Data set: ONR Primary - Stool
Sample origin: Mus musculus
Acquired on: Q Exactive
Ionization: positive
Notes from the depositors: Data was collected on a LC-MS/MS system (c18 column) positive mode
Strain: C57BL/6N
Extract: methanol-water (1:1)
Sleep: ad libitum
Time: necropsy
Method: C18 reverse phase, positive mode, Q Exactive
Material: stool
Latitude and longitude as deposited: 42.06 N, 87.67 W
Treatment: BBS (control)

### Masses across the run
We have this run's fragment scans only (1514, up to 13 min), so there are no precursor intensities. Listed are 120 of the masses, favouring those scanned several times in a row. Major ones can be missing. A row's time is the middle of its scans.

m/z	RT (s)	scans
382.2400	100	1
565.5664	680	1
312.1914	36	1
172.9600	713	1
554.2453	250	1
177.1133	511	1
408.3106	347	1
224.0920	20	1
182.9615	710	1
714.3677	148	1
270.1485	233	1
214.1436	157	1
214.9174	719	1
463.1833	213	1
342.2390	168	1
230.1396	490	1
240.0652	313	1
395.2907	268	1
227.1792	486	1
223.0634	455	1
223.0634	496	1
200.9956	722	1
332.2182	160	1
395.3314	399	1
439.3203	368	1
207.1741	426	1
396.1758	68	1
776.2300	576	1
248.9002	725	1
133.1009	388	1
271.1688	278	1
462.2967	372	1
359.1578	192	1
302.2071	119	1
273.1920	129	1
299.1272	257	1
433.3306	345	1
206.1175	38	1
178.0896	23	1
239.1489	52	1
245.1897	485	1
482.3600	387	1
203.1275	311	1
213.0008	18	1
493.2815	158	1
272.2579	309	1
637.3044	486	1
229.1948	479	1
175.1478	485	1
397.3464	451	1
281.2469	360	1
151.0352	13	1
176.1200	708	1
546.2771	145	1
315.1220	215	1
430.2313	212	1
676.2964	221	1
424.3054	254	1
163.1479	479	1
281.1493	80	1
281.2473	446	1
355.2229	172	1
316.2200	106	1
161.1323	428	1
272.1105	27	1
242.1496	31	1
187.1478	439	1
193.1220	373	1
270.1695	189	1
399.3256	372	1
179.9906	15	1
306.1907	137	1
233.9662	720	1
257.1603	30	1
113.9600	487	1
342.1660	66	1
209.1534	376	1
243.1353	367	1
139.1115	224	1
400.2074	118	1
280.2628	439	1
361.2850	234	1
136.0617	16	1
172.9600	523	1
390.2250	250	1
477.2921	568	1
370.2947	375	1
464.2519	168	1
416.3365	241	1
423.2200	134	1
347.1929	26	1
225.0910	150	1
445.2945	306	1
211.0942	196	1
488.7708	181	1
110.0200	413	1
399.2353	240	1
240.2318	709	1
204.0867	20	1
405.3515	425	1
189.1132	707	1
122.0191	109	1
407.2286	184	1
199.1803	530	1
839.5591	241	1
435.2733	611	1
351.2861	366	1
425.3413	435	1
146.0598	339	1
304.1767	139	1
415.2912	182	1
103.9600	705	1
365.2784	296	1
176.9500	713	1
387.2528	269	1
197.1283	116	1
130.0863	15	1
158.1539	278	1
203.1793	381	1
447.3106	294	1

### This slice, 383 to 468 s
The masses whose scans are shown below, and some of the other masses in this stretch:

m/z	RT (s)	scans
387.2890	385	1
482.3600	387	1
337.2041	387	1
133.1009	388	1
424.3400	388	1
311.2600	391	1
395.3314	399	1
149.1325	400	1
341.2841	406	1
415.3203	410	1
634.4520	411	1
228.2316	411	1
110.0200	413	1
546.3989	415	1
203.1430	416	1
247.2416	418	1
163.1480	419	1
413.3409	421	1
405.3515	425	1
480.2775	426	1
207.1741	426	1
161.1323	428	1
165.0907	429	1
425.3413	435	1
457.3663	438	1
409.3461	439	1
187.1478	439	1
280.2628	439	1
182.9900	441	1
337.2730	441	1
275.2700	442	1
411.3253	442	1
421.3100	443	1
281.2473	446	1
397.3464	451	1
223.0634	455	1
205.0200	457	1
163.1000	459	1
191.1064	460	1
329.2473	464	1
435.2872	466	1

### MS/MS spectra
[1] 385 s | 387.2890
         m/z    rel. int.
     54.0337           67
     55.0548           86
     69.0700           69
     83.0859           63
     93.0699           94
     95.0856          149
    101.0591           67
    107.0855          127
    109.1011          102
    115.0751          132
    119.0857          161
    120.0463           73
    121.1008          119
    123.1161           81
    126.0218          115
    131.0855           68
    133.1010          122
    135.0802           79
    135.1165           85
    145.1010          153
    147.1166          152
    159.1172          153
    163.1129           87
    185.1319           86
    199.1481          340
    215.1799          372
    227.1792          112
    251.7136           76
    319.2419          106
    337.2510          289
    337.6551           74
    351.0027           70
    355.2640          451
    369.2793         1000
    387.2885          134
[M+H-2H2O]+ of C25H42O5; a weak lead is Cholic Acid, Methyl Ester, COC(=O)CCC(C)C1CCC2C3C(O)CC4CC(O)CCC4(C)C3CC(O)C12C or something close to it. Estimated probability 0.57. Likely class: Steroids and steroid derivatives.
Peaks:
55.0548 C4H7+
69.0700 C5H9+
83.0859 C6H11+
93.0699 C7H9+
95.0856 C7H11+
101.0591 C5H9O2+
107.0855 C8H11+
109.1011 C8H13+
115.0751 C6H11O2+
119.0857 C9H11+
121.1008 C9H13+
123.1161 C9H15+
131.0855 C10H11+
133.1010 C10H13+
135.0802 C9H11O+
135.1165 C10H15+
145.1010 C11H13+
147.1166 C11H15+
159.1172 C12H15+
185.1319 C14H17+
199.1481 C15H19+
215.1799 C16H23+
227.1792 C17H23+
319.2419 C24H31+
337.2510 C24H33O+
355.2640 C24H35O2+
369.2793 C25H37O2+
387.2885 C25H39O3+ precursor

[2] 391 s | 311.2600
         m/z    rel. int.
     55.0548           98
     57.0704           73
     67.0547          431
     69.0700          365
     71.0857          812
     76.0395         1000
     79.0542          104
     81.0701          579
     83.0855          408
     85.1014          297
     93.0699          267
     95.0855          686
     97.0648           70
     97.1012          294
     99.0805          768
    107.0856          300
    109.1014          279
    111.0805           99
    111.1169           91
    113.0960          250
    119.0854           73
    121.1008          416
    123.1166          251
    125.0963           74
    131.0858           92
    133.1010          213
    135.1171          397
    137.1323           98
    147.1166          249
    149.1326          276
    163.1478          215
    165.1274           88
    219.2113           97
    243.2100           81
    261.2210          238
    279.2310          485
By mass alone: 165.1274 C11H17O+, 149.1326 C11H17+, 135.1171 C10H15+, 125.0963 C8H13O+, 111.1169 C8H15+, 111.0805 C7H11O+, 109.1014 C8H13+, 107.0856 C8H11+, 99.0805 C6H11O+, 97.1012 C7H13+, 97.0648 C6H9O+, 95.0855 C7H11+, 93.0699 C7H9+, 85.1014 C6H13+, 83.0855 C6H11+, 81.0701 C6H9+, 79.0542 C6H7+, 76.0395 C2H6NO2+, 71.0857 C5H11+, 69.0700 C5H9+, 67.0547 C5H7+, 57.0704 C4H9+, 55.0548 C4H7+.

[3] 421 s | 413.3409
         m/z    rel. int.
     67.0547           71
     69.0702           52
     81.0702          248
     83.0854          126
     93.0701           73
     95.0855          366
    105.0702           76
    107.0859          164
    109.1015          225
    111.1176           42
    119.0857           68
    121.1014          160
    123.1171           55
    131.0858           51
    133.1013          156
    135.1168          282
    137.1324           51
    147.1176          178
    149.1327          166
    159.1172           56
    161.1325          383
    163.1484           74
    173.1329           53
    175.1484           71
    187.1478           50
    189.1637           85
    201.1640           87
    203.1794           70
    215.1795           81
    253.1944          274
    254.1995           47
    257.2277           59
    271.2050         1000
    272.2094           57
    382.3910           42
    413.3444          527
Tentative formulas, best first: C28H45O2+ 0.90. Under C28H45O2+: fragment formulas: 271.2050 C19H27O+, 253.1944 C19H25+, 215.1795 C16H23+, 203.1794 C15H23+, 201.1640 C15H21+, 189.1637 C14H21+, 187.1478 C14H19+, 175.1484 C13H19+, 173.1329 C13H17+, 163.1484 C12H19+, 161.1325 C12H17+, 159.1172 C12H15+, 149.1327 C11H17+, 147.1176 C11H15+, 137.1324 C10H17+, 135.1168 C10H15+, 133.1013 C10H13+, 131.0858 C10H11+, 123.1171 C9H15+, 121.1014 C9H13+, 119.0857 C9H11+, 111.1176 C8H15+, 109.1015 C8H13+, 107.0859 C8H11+, 105.0702 C8H9+, 95.0855 C7H11+, 93.0701 C7H9+, 83.0854 C6H11+, 81.0702 C6H9+, 69.0702 C5H9+, 67.0547 C5H7+.

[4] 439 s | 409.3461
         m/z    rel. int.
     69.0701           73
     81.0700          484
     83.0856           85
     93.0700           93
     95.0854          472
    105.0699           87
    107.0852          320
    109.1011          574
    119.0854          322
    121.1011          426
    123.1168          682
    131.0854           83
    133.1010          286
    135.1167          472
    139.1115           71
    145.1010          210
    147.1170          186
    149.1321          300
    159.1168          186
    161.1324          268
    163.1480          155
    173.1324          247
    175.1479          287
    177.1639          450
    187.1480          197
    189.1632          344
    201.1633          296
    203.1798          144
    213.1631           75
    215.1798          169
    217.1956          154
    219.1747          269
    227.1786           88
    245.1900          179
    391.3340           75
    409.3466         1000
Level 3: related to the [M+H-2H2O]+ ion of Protopanaxadiol, CC(C)=CCCC(C)(O)C1CCC2(C)C1C(O)CC1C3(C)CCC(O)C(C)(C)C3CCC12C, with -CH4 (-16.0313 Da). Ion formula C29H45O+. The formula is firmer than the structure.
Peaks:
69.0701 C5H9+
81.0700 C6H9+
83.0856 C6H11+
93.0700 C7H9+
95.0854 C7H11+
105.0699 C8H9+
107.0852 C8H11+
109.1011 C8H13+
119.0854 C9H11+
121.1011 C9H13+
123.1168 C9H15+
131.0854 C10H11+
133.1010 C10H13+
135.1167 C10H15+
145.1010 C11H13+
147.1170 C11H15+
149.1321 C11H17+
159.1168 C12H15+
161.1324 C12H17+
163.1480 C12H19+
173.1324 C13H17+
175.1479 C13H19+
177.1639 C13H21+
187.1480 C14H19+
189.1632 C14H21+
201.1633 C15H21+
203.1798 C15H23+
213.1631 C16H21+
215.1798 C16H23+
217.1956 C16H25+
227.1786 C17H23+
245.1900 C17H25O+
391.3340 C29H43+
409.3466 C29H45O+ precursor

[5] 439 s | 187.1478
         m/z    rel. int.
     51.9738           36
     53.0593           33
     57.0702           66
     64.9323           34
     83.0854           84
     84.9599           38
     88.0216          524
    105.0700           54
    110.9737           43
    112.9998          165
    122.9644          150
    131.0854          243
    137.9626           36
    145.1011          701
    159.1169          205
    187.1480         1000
Ion formula C14H19+; adduct and structure open. Estimated probability 1.00.
Peaks:
57.0702 C4H9+
83.0854 C6H11+
105.0700 C8H9+
131.0854 C10H11+
145.1011 C11H13+
159.1169 C12H15+
187.1480 C14H19+ precursor

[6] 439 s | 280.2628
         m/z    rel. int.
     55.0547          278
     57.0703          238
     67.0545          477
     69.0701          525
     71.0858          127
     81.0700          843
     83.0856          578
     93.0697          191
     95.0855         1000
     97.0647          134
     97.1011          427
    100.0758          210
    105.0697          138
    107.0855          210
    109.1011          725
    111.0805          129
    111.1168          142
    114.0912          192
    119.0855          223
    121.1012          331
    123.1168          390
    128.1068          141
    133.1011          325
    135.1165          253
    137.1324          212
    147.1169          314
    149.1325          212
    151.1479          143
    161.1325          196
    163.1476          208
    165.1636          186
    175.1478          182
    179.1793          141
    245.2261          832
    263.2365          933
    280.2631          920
Ion formula C18H34NO+; adduct and structure open. Estimated probability 1.00.
Peaks:
55.0547 C4H7+
57.0703 C4H9+
67.0545 C5H7+
69.0701 C5H9+
71.0858 C5H11+
81.0700 C6H9+
83.0856 C6H11+
93.0697 C7H9+
95.0855 C7H11+
97.0647 C6H9O+
97.1011 C7H13+
100.0758 C5H10NO+
105.0697 C8H9+
107.0855 C8H11+
109.1011 C8H13+
111.0805 C7H11O+
111.1168 C8H15+
114.0912 C6H12NO+
119.0855 C9H11+
121.1012 C9H13+
123.1168 C9H15+
128.1068 C7H14NO+
133.1011 C10H13+
135.1165 C10H15+
137.1324 C10H17+
147.1169 C11H15+
149.1325 C11H17+
151.1479 C11H19+
163.1476 C12H19+
165.1636 C12H21+
179.1793 C13H23+
245.2261 C18H29+
263.2365 C18H31O+
280.2631 C18H34NO+ precursor

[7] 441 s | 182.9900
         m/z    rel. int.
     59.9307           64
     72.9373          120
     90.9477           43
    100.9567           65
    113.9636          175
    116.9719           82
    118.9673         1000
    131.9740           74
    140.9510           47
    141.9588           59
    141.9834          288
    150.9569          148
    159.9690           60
Likely inorganic or metal-containing ion. Estimated probability 0.80.

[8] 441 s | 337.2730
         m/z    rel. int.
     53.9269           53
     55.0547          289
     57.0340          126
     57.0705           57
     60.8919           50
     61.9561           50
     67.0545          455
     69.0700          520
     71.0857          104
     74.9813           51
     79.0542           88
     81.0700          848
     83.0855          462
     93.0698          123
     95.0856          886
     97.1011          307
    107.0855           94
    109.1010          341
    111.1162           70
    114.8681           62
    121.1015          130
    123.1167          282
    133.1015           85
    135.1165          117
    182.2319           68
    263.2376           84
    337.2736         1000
Ion formula C21H37O3+; adduct and structure open. Estimated probability 1.00.
Peaks:
55.0547 C4H7+
57.0340 C3H5O+
57.0705 C4H9+
67.0545 C5H7+
69.0700 C5H9+
71.0857 C5H11+
79.0542 C6H7+
81.0700 C6H9+
83.0855 C6H11+
93.0698 C7H9+
95.0856 C7H11+
97.1011 C7H13+
107.0855 C8H11+
109.1010 C8H13+
111.1162 C8H15+
121.1015 C9H13+
123.1167 C9H15+
133.1015 C10H13+
135.1165 C10H15+
263.2376 C18H31O+
337.2736 C21H37O3+ precursor

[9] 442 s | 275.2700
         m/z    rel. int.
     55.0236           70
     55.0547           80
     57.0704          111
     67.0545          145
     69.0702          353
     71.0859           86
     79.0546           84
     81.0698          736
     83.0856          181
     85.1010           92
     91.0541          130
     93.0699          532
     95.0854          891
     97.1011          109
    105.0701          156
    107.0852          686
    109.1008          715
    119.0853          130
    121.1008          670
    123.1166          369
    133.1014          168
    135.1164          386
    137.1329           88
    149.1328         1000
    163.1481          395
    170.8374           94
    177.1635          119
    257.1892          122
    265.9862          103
By mass alone: 97.1011 C7H13+, 85.1010 C6H13+, 83.0856 C6H11+, 71.0859 C5H11+, 69.0702 C5H9+, 67.0545 C5H7+, 57.0704 C4H9+, 55.0547 C4H7+. Tentative formulas, best first: C15H35N2O2+ 0.10. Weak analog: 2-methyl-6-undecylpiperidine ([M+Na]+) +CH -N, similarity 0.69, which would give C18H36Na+.

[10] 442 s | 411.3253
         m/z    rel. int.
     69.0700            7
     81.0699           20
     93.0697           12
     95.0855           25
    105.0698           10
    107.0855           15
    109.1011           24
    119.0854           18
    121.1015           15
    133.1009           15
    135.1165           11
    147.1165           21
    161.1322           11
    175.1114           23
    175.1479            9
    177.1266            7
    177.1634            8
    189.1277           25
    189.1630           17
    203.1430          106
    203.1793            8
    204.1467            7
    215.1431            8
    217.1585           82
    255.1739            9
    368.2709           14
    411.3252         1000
Ion formula C28H43O2+; adduct and structure open. Estimated probability 0.99.
Peaks:
69.0700 C5H9+
81.0699 C6H9+
93.0697 C7H9+
95.0855 C7H11+
105.0698 C8H9+
107.0855 C8H11+
109.1011 C8H13+
119.0854 C9H11+
121.1015 C9H13+
133.1009 C10H13+
135.1165 C10H15+
147.1165 C11H15+
161.1322 C12H17+
175.1114 C12H15O+
175.1479 C13H19+
177.1266 C12H17O+
177.1634 C13H21+
189.1277 C13H17O+
189.1630 C14H21+
203.1430 C14H19O+
203.1793 C15H23+
215.1431 C15H19O+
217.1585 C15H21O+
255.1739 C18H23O+
368.2709 C25H36O2+•
411.3252 C28H43O2+ precursor

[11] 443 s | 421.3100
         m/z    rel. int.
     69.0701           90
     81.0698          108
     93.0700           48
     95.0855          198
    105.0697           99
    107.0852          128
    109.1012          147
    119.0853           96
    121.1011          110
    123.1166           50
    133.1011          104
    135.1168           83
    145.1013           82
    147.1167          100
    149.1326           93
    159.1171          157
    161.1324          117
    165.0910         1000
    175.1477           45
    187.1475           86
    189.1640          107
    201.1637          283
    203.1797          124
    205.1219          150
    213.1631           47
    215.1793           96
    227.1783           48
Tentative composition C29H41O2+. Estimated probability 0.76.
Peaks:
69.0701 C5H9+
81.0698 C6H9+
93.0700 C7H9+
95.0855 C7H11+
105.0697 C8H9+
107.0852 C8H11+
109.1012 C8H13+
119.0853 C9H11+
121.1011 C9H13+
123.1166 C9H15+
133.1011 C10H13+
135.1168 C10H15+
145.1013 C11H13+
147.1167 C11H15+
149.1326 C11H17+
159.1171 C12H15+
161.1324 C12H17+
165.0910 C10H13O2+
175.1477 C13H19+
187.1475 C14H19+
189.1640 C14H21+
201.1637 C15H21+
203.1797 C15H23+
205.1219 C13H17O2+
213.1631 C16H21+
215.1793 C16H23+
227.1783 C17H23+

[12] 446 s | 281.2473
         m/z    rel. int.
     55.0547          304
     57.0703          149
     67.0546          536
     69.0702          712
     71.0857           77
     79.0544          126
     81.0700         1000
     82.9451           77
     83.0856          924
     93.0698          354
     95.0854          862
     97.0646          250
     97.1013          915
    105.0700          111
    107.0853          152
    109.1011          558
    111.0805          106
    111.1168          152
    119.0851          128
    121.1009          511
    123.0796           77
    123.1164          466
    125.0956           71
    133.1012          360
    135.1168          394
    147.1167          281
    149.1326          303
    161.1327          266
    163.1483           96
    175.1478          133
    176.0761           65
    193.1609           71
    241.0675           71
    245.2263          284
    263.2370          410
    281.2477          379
Ion formula C18H33O2+; adduct and structure open. Estimated probability 1.00. Likely class: Fatty Acyls.
Peaks:
55.0547 C4H7+
57.0703 C4H9+
67.0546 C5H7+
69.0702 C5H9+
71.0857 C5H11+
79.0544 C6H7+
81.0700 C6H9+
83.0856 C6H11+
93.0698 C7H9+
95.0854 C7H11+
97.0646 C6H9O+
97.1013 C7H13+
105.0700 C8H9+
107.0853 C8H11+
109.1011 C8H13+
111.0805 C7H11O+
111.1168 C8H15+
119.0851 C9H11+
121.1009 C9H13+
123.0796 C8H11O+
123.1164 C9H15+
125.0956 C8H13O+
133.1012 C10H13+
135.1168 C10H15+
147.1167 C11H15+
149.1326 C11H17+
163.1483 C12H19+
245.2263 C18H29+
263.2370 C18H31O+
281.2477 C18H33O2+ precursor

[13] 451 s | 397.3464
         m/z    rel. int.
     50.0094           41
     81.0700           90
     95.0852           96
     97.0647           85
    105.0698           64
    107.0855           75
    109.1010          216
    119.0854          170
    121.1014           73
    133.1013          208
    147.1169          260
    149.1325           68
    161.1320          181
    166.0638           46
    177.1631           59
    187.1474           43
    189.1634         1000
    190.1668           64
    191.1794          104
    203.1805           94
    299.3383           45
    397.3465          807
Ion formula C28H45O+; adduct and structure open. Estimated probability 0.97.
Peaks:
81.0700 C6H9+
95.0852 C7H11+
97.0647 C6H9O+
105.0698 C8H9+
107.0855 C8H11+
109.1010 C8H13+
119.0854 C9H11+
121.1014 C9H13+
133.1013 C10H13+
147.1169 C11H15+
149.1325 C11H17+
161.1320 C12H17+
177.1631 C13H21+
187.1474 C14H19+
189.1634 C14H21+
191.1794 C14H23+
397.3465 C28H45O+ precursor

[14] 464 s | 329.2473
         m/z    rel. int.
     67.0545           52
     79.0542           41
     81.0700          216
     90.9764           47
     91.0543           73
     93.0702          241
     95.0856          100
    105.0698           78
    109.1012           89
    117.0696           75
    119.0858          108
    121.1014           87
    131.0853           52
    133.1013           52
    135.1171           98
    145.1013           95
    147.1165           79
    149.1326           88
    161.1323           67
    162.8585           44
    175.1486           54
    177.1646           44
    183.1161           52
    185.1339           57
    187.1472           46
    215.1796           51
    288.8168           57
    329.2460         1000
Ion formula C22H33O2+; adduct and structure open. Estimated probability 1.00.
Peaks:
67.0545 C5H7+
79.0542 C6H7+
81.0700 C6H9+
91.0543 C7H7+
93.0702 C7H9+
95.0856 C7H11+
105.0698 C8H9+
109.1012 C8H13+
117.0696 C9H9+
119.0858 C9H11+
121.1014 C9H13+
131.0853 C10H11+
133.1013 C10H13+
135.1171 C10H15+
145.1013 C11H13+
147.1165 C11H15+
149.1326 C11H17+
161.1323 C12H17+
175.1486 C13H19+
177.1646 C13H21+
183.1161 C14H15+
187.1472 C14H19+
215.1796 C16H23+
329.2460 C22H33O2+ precursor

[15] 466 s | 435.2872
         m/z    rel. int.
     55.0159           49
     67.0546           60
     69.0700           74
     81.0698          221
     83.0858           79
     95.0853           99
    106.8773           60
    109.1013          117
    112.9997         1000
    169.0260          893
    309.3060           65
Ion C22H44O6P+, likely [M+H]+ of C22H43O6P; structure open. Estimated probability 0.97.
Peaks:
67.0546 C5H7+
69.0700 C5H9+
81.0698 C6H9+
83.0858 C6H11+
95.0853 C7H11+
109.1013 C8H13+
112.9997 CH6O4P+
169.0260 C4H10O5P+
Possible structures for C22H43O6P [M+H]+ (probability):
CCCCCCCCC=CCCCCCCC=COCC(O)COP(=O)(O)OC (in silico), p=0.15
something else, p=0.85

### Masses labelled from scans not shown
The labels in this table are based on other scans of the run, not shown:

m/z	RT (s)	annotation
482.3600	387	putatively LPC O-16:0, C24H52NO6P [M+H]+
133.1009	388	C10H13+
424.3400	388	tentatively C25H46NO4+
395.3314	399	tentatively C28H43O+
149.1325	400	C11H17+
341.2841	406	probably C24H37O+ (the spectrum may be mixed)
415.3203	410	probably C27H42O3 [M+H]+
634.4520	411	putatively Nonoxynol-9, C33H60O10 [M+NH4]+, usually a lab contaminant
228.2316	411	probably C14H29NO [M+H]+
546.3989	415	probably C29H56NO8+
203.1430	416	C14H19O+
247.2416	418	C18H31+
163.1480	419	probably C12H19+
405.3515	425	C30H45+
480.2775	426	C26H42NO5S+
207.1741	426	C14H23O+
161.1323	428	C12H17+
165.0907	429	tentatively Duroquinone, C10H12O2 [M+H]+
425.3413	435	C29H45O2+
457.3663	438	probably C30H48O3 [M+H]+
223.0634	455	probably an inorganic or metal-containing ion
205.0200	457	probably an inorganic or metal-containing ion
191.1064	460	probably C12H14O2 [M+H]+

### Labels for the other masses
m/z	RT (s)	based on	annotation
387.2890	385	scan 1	tentatively Cholic Acid, Methyl Ester or an isomer, C25H42O5 [M+H-2H2O]+
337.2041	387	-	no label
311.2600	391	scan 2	no label
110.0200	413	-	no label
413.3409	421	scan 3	no label
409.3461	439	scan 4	C29H45O+
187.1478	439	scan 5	C14H19+
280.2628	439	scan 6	C18H34NO+
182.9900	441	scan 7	probably an inorganic or metal-containing ion
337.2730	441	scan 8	C21H37O3+
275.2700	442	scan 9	no label
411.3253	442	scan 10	C28H43O2+
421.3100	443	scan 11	tentatively C29H41O2+
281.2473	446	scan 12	C18H33O2+
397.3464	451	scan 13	C28H45O+
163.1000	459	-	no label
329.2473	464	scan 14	C22H33O2+
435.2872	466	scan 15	probably C22H43O6P [M+H]+